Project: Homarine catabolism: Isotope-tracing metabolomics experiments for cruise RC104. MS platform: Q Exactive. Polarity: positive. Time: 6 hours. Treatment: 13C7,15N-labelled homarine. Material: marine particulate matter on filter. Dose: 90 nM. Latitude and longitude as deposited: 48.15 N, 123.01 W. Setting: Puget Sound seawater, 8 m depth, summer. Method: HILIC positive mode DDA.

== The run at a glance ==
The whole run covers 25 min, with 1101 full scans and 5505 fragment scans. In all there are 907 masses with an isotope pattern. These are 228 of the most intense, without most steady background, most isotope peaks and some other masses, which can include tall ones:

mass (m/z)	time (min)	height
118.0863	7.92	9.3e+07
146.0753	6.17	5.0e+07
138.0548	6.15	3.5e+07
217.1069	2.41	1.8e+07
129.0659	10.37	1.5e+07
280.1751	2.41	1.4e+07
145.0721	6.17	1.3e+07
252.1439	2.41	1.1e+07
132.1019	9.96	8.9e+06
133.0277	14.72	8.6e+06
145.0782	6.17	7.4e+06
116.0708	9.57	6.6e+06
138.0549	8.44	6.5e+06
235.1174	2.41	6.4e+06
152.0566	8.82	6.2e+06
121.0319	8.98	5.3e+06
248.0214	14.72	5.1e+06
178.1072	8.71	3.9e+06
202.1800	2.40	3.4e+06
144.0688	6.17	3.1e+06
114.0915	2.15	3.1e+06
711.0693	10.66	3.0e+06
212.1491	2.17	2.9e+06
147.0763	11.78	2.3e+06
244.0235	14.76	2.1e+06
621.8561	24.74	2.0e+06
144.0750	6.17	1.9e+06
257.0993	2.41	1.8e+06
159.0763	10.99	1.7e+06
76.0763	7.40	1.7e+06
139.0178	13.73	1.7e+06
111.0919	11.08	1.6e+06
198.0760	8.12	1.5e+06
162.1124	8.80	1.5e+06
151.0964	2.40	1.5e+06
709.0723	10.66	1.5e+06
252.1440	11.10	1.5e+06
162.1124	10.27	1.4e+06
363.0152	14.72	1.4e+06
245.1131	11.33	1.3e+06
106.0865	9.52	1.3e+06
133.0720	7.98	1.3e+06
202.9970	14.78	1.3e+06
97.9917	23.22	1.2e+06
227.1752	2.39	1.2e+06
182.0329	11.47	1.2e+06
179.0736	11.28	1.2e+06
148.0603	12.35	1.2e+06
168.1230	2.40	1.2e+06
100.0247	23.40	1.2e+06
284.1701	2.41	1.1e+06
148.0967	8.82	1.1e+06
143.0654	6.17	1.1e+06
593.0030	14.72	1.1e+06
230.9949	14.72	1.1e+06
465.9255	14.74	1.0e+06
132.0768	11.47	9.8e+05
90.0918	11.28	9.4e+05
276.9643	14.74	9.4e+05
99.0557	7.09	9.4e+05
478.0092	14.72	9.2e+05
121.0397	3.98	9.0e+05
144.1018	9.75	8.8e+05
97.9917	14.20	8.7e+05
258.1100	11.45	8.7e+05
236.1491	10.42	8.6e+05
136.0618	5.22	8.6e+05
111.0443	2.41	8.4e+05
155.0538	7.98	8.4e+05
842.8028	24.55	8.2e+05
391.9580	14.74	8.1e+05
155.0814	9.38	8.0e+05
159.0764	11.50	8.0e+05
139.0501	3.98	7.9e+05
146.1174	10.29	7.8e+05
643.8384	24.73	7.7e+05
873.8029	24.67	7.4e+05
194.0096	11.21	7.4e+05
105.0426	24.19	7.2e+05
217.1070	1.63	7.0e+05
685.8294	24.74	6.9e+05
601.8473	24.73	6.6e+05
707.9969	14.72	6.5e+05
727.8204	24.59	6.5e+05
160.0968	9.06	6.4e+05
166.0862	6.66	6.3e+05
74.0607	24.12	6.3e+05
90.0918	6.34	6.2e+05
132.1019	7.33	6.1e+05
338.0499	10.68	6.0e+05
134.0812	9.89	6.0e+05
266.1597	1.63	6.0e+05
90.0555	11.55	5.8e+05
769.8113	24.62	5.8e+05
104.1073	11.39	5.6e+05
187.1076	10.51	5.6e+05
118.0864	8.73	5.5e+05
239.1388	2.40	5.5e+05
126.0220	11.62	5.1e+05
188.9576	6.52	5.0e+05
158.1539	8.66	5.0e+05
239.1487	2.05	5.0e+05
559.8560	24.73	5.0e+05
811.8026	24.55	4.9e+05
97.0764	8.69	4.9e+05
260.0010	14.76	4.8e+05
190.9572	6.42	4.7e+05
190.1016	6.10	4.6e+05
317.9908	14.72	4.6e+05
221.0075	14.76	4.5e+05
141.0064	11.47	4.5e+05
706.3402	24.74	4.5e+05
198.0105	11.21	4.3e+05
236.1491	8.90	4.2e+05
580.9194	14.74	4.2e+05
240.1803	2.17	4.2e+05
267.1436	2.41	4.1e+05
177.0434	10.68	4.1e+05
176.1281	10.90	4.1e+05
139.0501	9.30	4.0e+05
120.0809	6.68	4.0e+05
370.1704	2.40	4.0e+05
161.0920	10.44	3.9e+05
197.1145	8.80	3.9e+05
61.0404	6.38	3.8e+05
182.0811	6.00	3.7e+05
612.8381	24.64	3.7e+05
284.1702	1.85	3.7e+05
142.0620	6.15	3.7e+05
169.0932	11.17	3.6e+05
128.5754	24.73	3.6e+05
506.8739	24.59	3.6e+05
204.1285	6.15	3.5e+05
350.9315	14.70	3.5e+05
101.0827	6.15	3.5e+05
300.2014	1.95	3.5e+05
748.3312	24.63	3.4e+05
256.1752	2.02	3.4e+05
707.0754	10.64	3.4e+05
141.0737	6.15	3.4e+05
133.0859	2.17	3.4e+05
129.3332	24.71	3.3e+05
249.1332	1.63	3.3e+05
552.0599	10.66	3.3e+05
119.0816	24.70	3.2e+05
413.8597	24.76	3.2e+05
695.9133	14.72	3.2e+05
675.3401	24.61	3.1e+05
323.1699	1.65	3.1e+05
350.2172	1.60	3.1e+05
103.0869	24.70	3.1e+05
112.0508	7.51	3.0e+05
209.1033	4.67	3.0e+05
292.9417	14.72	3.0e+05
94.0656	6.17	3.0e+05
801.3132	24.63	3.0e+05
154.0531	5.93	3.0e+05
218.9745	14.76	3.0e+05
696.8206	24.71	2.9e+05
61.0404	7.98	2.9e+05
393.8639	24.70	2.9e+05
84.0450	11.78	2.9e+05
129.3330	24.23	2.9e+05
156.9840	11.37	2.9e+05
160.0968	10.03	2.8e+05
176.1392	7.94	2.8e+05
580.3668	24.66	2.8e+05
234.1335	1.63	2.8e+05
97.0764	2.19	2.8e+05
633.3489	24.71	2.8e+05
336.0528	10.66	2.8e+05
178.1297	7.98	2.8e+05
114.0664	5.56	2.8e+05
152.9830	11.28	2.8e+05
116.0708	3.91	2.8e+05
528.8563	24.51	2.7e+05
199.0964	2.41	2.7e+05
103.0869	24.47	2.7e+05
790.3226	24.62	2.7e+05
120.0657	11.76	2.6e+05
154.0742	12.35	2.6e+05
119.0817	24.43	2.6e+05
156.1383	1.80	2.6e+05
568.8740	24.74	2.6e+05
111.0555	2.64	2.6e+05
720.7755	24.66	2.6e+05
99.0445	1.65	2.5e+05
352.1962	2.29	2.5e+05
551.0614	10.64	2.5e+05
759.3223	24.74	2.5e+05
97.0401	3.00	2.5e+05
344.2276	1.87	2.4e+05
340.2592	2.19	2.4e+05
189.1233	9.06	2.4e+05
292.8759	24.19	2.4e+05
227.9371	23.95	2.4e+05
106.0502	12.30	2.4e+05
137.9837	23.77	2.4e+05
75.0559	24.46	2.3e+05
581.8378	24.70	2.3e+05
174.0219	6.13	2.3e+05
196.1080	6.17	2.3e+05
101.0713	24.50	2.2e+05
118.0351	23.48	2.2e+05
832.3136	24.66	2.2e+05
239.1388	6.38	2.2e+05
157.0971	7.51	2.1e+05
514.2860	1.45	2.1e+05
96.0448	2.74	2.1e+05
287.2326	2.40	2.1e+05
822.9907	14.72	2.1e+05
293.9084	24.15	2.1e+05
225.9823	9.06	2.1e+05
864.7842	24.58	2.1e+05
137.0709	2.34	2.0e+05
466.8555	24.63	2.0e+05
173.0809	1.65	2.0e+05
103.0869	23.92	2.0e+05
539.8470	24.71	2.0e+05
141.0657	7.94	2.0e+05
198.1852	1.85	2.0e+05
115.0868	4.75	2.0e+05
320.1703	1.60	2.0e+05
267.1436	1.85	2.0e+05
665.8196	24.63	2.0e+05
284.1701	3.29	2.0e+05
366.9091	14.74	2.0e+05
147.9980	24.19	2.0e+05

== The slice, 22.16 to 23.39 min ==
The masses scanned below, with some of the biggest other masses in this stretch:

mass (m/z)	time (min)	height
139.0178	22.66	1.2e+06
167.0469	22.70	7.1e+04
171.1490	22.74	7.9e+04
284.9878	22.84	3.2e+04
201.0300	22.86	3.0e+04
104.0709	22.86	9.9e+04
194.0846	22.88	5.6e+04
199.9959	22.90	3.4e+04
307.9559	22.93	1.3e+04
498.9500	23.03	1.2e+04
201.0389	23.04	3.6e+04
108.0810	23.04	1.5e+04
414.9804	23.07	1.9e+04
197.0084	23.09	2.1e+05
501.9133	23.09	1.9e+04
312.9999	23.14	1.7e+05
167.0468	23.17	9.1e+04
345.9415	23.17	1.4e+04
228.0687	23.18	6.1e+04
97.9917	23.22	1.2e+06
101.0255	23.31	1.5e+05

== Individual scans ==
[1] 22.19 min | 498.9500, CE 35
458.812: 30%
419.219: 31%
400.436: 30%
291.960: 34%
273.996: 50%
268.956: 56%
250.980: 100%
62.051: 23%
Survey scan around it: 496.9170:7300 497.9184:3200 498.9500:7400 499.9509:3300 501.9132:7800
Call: Likely inorganic or metal-containing ion. Estimated probability 0.80.

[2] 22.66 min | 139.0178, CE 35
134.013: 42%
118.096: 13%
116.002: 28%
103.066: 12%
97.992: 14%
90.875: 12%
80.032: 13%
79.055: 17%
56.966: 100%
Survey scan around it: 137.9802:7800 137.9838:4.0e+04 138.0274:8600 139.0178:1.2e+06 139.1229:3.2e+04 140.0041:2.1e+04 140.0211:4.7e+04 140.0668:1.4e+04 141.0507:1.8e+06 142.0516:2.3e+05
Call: Probably not a sample metabolite as such: calcium adduct ion, CaC4H7N2O+. Estimated probability 0.59.

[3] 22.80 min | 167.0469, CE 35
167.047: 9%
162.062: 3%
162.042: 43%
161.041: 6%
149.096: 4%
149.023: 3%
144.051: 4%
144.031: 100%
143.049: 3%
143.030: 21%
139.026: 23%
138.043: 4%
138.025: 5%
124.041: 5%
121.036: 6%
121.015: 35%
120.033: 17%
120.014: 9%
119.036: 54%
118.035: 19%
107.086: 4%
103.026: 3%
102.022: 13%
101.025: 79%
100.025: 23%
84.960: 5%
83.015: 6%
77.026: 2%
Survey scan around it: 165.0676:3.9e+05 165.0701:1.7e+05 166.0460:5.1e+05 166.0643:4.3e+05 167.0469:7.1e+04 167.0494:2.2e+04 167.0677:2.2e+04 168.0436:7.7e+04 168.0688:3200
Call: No formula scored well. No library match.

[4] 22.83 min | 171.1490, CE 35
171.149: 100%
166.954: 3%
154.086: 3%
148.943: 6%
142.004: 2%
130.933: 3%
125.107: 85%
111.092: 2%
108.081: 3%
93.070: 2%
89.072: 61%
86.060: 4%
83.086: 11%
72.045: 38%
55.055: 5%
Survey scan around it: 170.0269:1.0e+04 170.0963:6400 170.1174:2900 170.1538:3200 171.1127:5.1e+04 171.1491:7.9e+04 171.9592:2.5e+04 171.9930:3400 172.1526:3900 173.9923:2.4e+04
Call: Precursor loses C2H6O to 125.107. C9H19N2O+; most likely C9H18N2O as [M+H]+. No structure assigned. A better scan would help confirm this. Estimated probability 0.90.
Possible structures for C9H18N2O [M+H]+ (probability):
  3-Cyclohexyl-1,1-dimethylurea, CN(C)C(=O)NC1CCCCC1 (14%)
  not listed (86%)

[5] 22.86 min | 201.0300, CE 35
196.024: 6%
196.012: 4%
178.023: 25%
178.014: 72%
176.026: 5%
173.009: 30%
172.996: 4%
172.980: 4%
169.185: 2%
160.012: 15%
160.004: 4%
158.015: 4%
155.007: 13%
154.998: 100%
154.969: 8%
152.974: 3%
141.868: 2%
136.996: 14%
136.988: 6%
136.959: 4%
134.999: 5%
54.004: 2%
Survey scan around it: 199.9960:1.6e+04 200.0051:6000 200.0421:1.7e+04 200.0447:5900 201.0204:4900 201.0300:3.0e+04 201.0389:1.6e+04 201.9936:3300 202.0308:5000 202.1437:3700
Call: Probably not a sample metabolite as such: magnesium adduct ion, MgC6H11NO3S+. Estimated probability 0.65.

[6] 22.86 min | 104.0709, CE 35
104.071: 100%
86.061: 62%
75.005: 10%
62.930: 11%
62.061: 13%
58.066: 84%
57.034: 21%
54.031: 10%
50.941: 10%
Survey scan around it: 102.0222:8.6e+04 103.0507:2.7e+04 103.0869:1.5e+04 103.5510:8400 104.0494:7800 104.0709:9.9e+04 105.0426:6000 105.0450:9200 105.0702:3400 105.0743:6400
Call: Precursor loses H2O to 86.061, C2H2O to 62.061, CH2O2 to 58.066. Tentatively 3-aminoisobutanoic acid, CC(CN)C(=O)O or a related isomer (C4H9NO2, [M+H]+). Estimated probability 0.56.
Possible structures for C4H9NO2 [M+H]+ (probability):
  3-aminoisobutanoic acid, CC(CN)C(=O)O (35%)
  not listed (65%)

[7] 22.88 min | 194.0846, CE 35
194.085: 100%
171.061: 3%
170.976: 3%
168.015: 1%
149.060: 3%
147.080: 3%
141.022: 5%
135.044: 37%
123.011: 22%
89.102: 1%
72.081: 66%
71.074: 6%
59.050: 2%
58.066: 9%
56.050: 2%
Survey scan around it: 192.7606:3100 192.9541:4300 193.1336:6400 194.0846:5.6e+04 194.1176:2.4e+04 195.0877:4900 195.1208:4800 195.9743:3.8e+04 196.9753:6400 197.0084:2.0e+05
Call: Ion formula probably C7H16NO3S+. Estimated probability 0.77.

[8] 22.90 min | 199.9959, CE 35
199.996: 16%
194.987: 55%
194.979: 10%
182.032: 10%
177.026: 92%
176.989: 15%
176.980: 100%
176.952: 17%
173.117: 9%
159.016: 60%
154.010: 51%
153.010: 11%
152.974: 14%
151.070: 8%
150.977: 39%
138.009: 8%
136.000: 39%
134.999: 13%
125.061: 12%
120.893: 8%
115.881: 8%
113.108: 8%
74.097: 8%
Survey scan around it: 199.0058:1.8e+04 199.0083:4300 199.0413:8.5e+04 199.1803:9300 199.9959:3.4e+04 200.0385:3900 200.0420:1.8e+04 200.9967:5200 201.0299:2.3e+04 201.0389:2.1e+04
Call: Likely inorganic or metal-containing ion. A better scan would help confirm this. Estimated probability 0.78.

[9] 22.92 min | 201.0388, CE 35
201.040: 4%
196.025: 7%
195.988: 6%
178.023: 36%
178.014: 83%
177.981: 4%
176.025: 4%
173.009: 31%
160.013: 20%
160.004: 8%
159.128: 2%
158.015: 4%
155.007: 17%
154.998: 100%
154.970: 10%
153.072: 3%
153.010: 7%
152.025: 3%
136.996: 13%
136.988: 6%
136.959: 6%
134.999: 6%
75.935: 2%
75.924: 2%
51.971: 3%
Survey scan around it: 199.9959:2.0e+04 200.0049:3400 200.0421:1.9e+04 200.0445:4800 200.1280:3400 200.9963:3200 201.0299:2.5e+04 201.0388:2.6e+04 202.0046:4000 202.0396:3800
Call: Precursor loses C2H4 to 173.009, C2H6O to 154.998. Low-mass fragments fit 173.009 C6H5O6+. No formula scored well. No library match. The spectrum may be mixed.

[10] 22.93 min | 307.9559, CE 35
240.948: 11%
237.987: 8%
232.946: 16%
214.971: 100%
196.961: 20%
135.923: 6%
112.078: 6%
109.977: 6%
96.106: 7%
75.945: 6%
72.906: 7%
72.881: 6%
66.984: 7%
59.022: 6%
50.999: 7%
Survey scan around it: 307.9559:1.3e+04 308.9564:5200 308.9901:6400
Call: Likely inorganic or metal-containing ion. Estimated probability 0.80.

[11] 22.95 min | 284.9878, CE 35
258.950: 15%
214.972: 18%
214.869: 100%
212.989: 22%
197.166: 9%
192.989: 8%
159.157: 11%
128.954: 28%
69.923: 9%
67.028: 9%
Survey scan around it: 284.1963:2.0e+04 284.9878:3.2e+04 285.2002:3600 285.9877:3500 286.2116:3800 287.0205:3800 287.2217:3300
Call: Likely inorganic or metal-containing ion. Estimated probability 0.80.

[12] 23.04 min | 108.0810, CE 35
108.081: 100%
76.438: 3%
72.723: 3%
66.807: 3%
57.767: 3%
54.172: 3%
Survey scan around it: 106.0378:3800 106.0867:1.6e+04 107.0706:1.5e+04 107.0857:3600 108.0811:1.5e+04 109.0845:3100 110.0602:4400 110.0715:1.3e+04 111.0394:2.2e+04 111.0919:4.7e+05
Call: Ion formula probably C7H10N+. Possibly formed in the source.

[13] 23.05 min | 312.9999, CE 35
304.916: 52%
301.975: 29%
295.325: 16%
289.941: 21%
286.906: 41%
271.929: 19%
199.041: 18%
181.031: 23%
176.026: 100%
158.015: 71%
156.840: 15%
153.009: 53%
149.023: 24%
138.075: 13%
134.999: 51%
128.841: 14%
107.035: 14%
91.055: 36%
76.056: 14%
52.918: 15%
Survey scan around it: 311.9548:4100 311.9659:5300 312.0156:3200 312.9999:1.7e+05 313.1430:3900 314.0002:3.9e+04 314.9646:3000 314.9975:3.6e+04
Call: Low-mass fragments fit 107.035 C4H3N4+, 91.055 C7H7+. No formula scored well. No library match.

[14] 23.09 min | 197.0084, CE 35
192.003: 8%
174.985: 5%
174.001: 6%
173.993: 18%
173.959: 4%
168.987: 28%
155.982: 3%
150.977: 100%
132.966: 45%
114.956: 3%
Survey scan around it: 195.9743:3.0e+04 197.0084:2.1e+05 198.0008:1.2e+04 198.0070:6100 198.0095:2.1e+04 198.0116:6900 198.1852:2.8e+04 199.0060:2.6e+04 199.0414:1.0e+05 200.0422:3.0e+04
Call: Likely inorganic or metal-containing ion. Estimated probability 0.80.

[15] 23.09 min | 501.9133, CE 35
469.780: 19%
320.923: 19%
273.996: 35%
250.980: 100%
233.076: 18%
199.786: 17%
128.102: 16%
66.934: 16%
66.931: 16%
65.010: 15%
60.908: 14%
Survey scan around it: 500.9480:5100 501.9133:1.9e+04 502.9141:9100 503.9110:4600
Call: Likely inorganic or metal-containing ion. Estimated probability 0.65.

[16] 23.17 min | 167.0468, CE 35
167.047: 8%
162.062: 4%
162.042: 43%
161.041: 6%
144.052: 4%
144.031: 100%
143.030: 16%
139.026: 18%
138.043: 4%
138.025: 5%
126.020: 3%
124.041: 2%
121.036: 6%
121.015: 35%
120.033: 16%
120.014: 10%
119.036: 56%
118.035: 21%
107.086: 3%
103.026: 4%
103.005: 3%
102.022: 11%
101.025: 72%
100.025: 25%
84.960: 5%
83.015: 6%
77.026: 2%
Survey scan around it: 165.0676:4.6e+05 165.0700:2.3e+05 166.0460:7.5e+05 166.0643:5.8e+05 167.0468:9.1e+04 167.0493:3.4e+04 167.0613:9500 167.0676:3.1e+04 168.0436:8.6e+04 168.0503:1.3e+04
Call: No formula scored well. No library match.

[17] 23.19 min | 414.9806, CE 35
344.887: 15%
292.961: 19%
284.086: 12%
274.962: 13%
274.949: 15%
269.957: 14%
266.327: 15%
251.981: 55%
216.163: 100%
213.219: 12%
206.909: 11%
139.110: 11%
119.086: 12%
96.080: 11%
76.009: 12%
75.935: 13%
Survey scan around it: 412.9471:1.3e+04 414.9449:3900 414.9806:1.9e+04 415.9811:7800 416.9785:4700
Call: Likely inorganic or metal-containing ion. A better scan would help confirm this. Estimated probability 0.78.

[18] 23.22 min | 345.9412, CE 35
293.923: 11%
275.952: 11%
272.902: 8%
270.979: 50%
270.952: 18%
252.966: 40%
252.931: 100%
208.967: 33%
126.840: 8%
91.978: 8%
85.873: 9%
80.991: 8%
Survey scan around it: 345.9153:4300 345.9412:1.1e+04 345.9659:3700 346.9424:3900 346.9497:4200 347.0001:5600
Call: Likely inorganic or metal-containing ion. Estimated probability 0.80.

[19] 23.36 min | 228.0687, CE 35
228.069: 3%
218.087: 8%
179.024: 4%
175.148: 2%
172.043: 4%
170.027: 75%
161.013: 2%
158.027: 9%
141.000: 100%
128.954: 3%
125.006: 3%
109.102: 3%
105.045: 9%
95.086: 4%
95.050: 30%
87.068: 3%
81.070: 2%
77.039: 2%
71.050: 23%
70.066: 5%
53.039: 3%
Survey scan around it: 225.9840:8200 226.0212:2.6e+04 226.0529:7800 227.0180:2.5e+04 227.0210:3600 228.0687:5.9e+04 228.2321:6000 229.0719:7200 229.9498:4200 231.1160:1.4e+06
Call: C10H14NO3S+; most likely C10H13NO3S as [M+H]+. No structure assigned. Estimated probability 0.97.
Possible structures for C10H13NO3S [M+H]+ (probability):
  N-(3-oxobutyl)benzenesulfonamide, CC(=O)CCNS(=O)(=O)c1ccccc1 (17%)
  not listed (83%)

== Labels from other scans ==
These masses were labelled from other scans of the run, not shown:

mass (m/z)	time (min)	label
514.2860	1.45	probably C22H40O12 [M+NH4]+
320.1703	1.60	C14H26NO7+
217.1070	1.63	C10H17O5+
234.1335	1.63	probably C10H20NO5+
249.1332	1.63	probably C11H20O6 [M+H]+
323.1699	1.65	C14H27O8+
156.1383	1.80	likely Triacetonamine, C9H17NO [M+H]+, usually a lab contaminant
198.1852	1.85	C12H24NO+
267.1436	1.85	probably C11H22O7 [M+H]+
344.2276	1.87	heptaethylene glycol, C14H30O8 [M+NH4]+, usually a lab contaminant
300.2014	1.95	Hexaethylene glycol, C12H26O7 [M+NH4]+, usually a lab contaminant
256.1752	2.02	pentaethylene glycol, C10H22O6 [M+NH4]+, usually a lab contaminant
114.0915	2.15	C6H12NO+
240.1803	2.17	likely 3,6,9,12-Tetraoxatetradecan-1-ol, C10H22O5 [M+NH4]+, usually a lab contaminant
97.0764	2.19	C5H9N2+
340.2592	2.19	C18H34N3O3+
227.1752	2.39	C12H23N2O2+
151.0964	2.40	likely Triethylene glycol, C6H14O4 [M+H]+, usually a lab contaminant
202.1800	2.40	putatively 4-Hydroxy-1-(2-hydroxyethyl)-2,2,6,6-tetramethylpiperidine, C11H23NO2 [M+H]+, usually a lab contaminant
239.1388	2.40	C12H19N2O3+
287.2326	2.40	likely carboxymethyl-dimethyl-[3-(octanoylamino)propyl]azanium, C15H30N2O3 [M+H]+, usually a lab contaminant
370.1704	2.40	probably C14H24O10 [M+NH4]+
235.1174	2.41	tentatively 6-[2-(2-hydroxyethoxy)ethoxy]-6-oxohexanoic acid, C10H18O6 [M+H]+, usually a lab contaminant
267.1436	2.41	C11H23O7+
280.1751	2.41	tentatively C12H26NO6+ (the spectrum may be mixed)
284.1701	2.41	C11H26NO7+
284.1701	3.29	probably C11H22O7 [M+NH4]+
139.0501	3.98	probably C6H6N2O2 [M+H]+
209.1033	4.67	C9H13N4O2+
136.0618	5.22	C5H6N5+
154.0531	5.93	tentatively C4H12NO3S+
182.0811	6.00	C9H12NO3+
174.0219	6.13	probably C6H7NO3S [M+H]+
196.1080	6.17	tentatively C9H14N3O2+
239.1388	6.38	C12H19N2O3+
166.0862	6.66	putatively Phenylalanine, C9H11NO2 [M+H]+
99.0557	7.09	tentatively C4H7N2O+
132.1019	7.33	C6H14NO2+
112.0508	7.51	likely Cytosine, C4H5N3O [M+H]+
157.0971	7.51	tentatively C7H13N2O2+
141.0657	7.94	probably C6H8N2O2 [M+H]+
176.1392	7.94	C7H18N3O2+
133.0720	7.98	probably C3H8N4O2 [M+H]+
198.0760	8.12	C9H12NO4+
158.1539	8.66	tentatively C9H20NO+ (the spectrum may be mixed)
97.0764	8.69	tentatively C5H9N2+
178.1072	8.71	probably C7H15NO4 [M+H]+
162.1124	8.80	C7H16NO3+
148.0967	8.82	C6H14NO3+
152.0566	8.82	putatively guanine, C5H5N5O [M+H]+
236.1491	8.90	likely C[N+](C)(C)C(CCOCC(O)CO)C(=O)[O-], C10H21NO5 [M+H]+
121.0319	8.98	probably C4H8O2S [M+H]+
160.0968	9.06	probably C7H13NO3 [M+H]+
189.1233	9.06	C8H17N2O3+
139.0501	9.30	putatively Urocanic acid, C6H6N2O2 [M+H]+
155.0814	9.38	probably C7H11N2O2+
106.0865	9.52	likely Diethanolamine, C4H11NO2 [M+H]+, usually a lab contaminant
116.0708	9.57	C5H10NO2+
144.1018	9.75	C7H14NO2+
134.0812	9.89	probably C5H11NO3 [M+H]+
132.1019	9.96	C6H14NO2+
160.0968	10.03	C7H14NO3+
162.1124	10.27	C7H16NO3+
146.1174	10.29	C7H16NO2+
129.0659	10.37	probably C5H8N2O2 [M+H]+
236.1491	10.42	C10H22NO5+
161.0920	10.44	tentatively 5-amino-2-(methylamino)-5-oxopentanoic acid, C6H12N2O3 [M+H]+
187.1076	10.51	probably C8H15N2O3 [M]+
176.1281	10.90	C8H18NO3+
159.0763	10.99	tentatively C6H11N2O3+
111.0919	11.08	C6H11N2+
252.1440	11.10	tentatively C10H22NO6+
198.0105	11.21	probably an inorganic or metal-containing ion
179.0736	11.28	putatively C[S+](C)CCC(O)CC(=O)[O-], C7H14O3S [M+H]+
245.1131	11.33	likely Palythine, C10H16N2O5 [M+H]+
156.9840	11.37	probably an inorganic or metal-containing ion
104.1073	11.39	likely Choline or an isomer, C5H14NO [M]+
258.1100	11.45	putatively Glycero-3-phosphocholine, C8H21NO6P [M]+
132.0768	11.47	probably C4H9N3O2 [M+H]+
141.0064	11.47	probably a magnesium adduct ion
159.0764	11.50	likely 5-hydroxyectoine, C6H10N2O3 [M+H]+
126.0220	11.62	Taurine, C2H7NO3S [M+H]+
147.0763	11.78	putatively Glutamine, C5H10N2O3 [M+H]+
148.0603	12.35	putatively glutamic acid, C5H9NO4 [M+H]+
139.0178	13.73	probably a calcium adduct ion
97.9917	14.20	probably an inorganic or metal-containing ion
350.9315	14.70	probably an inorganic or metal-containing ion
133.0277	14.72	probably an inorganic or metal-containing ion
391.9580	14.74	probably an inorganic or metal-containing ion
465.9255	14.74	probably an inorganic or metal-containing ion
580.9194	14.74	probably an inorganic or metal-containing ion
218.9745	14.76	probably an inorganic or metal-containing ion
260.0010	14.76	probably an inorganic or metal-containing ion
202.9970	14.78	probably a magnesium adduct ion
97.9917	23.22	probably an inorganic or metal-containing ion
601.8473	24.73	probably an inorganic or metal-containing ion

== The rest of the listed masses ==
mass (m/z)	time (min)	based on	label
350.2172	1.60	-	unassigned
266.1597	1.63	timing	probably [M+NH4]+ of the molecule that gives 249.1332 (C11H20O6)
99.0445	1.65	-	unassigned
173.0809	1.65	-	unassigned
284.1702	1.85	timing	probably [M+NH4]+ of the molecule that gives 267.1436 (C11H22O7)
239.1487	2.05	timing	probably [M+H]+ of the molecule that gives 256.1752 (pentaethylene glycol), usually a lab contaminant
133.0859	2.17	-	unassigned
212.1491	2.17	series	probably a PEG-type polymer or detergent, one of a series 44.026 Da apart in neutral mass
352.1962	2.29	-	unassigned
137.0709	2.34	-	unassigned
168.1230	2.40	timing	probably [M+NH4]+ of the molecule that gives 151.0964 (likely Triethylene glycol), usually a lab contaminant
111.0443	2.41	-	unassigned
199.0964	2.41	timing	probably [M+H-2H2O]+ of the molecule that gives 235.1174 (C10H18O6), usually a lab contaminant
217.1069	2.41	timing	probably [M+H-H2O]+ of the molecule that gives 235.1174 (C10H18O6), usually a lab contaminant
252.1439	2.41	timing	probably [M+NH4]+ of the molecule that gives 235.1174 (C10H18O6), usually a lab contaminant
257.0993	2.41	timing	probably [M+Na]+ of the molecule that gives 235.1174 (C10H18O6), usually a lab contaminant
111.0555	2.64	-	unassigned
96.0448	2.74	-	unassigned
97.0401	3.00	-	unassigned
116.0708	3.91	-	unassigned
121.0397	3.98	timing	probably [M+H-H2O]+ of the molecule that gives 139.0501 (C6H6N2O2)
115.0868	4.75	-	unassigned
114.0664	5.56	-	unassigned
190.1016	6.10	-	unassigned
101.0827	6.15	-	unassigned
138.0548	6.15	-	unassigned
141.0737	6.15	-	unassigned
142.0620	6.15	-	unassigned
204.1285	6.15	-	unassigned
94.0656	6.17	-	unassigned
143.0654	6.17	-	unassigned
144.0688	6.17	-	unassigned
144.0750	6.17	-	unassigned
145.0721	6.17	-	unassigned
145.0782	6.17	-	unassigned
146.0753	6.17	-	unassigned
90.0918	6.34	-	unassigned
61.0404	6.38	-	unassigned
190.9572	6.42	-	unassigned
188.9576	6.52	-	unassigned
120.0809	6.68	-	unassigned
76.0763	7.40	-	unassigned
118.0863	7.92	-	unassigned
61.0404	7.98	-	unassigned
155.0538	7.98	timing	probably [M+Na]+ of the molecule that gives 133.0720 (C3H8N4O2)
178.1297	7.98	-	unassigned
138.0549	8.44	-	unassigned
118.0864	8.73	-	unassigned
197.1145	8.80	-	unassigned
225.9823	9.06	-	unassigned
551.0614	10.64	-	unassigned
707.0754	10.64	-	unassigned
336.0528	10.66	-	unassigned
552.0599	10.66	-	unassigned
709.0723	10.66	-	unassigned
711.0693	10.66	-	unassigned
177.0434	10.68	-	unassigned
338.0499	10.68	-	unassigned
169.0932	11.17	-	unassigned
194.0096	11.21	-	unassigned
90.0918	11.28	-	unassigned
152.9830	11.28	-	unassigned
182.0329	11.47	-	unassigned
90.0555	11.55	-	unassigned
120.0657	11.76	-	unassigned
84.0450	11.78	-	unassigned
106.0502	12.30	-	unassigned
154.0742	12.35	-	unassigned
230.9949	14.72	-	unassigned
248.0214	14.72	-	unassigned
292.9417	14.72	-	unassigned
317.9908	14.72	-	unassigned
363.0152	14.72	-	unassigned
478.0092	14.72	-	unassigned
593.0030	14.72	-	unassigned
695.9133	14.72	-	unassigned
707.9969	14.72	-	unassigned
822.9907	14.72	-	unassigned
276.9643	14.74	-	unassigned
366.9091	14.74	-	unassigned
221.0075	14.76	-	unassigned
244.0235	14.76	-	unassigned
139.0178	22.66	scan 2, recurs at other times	probably a calcium adduct ion (perhaps background, or a peak's tail)
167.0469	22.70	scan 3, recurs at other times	unassigned (perhaps background, or a peak's tail)
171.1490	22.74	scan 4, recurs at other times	probably C9H18N2O [M+H]+ (perhaps background, or a peak's tail)
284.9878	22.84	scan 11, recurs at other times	probably an inorganic or metal-containing ion (perhaps background, or a peak's tail)
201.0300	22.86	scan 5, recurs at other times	probably a magnesium adduct ion (perhaps background, or a peak's tail)
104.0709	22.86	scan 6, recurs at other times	tentatively 3-aminoisobutanoic acid or an isomer, C4H9NO2 [M+H]+ (perhaps background, or a peak's tail)
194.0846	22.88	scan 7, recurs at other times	tentatively C7H16NO3S+ (perhaps background, or a peak's tail)
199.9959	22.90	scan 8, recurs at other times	probably an inorganic or metal-containing ion (perhaps background, or a peak's tail)
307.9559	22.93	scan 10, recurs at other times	probably an inorganic or metal-containing ion (perhaps background, or a peak's tail)
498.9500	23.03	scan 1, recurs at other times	probably an inorganic or metal-containing ion (perhaps background, or a peak's tail)
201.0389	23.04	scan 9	unassigned
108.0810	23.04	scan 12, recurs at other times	tentatively C7H10N+ (perhaps background, or a peak's tail)
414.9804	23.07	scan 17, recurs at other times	probably an inorganic or metal-containing ion (perhaps background, or a peak's tail)
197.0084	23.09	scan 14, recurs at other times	probably an inorganic or metal-containing ion (perhaps background, or a peak's tail)
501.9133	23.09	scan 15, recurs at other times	probably an inorganic or metal-containing ion (perhaps background, or a peak's tail)
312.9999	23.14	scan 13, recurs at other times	unassigned (perhaps background, or a peak's tail)
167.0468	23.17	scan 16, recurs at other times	unassigned (perhaps background, or a peak's tail)
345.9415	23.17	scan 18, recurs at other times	probably an inorganic or metal-containing ion (perhaps background, or a peak's tail)
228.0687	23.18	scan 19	probably C10H13NO3S [M+H]+
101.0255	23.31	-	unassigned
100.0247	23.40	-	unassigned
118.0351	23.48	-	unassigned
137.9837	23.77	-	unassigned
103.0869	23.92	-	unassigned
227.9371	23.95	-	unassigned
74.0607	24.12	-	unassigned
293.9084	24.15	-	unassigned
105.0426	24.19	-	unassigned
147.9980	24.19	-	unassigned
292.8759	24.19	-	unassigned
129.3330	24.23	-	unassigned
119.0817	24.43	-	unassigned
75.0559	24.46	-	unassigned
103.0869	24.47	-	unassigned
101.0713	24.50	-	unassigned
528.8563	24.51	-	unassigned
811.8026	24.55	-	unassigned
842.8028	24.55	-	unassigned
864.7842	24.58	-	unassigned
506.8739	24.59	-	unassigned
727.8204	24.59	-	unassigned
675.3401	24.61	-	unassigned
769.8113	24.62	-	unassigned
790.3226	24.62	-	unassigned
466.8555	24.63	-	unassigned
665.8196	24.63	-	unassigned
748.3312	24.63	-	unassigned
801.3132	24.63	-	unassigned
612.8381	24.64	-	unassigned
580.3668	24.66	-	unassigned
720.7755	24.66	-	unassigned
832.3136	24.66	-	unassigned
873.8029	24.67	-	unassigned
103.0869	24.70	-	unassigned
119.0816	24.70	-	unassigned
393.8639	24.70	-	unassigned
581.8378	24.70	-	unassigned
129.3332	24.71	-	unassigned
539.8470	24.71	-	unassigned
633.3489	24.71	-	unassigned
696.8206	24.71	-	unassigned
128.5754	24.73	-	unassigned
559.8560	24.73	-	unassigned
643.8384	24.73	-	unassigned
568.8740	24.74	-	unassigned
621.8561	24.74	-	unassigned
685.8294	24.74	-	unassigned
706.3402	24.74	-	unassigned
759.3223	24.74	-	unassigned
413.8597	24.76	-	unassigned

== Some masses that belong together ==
- At 1.63 min, 2 masses probably come from one molecule, C11H20O6: 249.1332 [M+H]+ and 266.1597 [M+NH4]+.
- At 1.85 min, 2 masses probably come from one molecule, C11H22O7: 267.1436 [M+H]+ and 284.1702 [M+NH4]+.
- At 2.02 min, 2 masses probably come from one molecule, pentaethylene glycol (C10H22O6), usually a lab contaminant: 256.1752 [M+NH4]+ and 239.1487 [M+H]+.
- At 2.40 min, 2 masses probably come from one molecule, likely Triethylene glycol (C6H14O4), usually a lab contaminant: 151.0964 [M+H]+ and 168.1230 [M+NH4]+.
- At 2.41 min, 5 masses probably come from one molecule, tentatively 6-[2-(2-hydroxyethoxy)ethoxy]-6-oxohexanoic acid (C10H18O6), usually a lab contaminant: 235.1174 [M+H]+, 257.0993 [M+Na]+, 252.1439 [M+NH4]+, 217.1069 [M+H-H2O]+ and 199.0964 [M+H-2H2O]+.
- At 3.98 min, 2 masses probably come from one molecule, C6H6N2O2: 139.0501 [M+H]+ and 121.0397 [M+H-H2O]+.
- At 7.98 min, 2 masses probably come from one molecule, C3H8N4O2: 133.0720 [M+H]+ and 155.0538 [M+Na]+.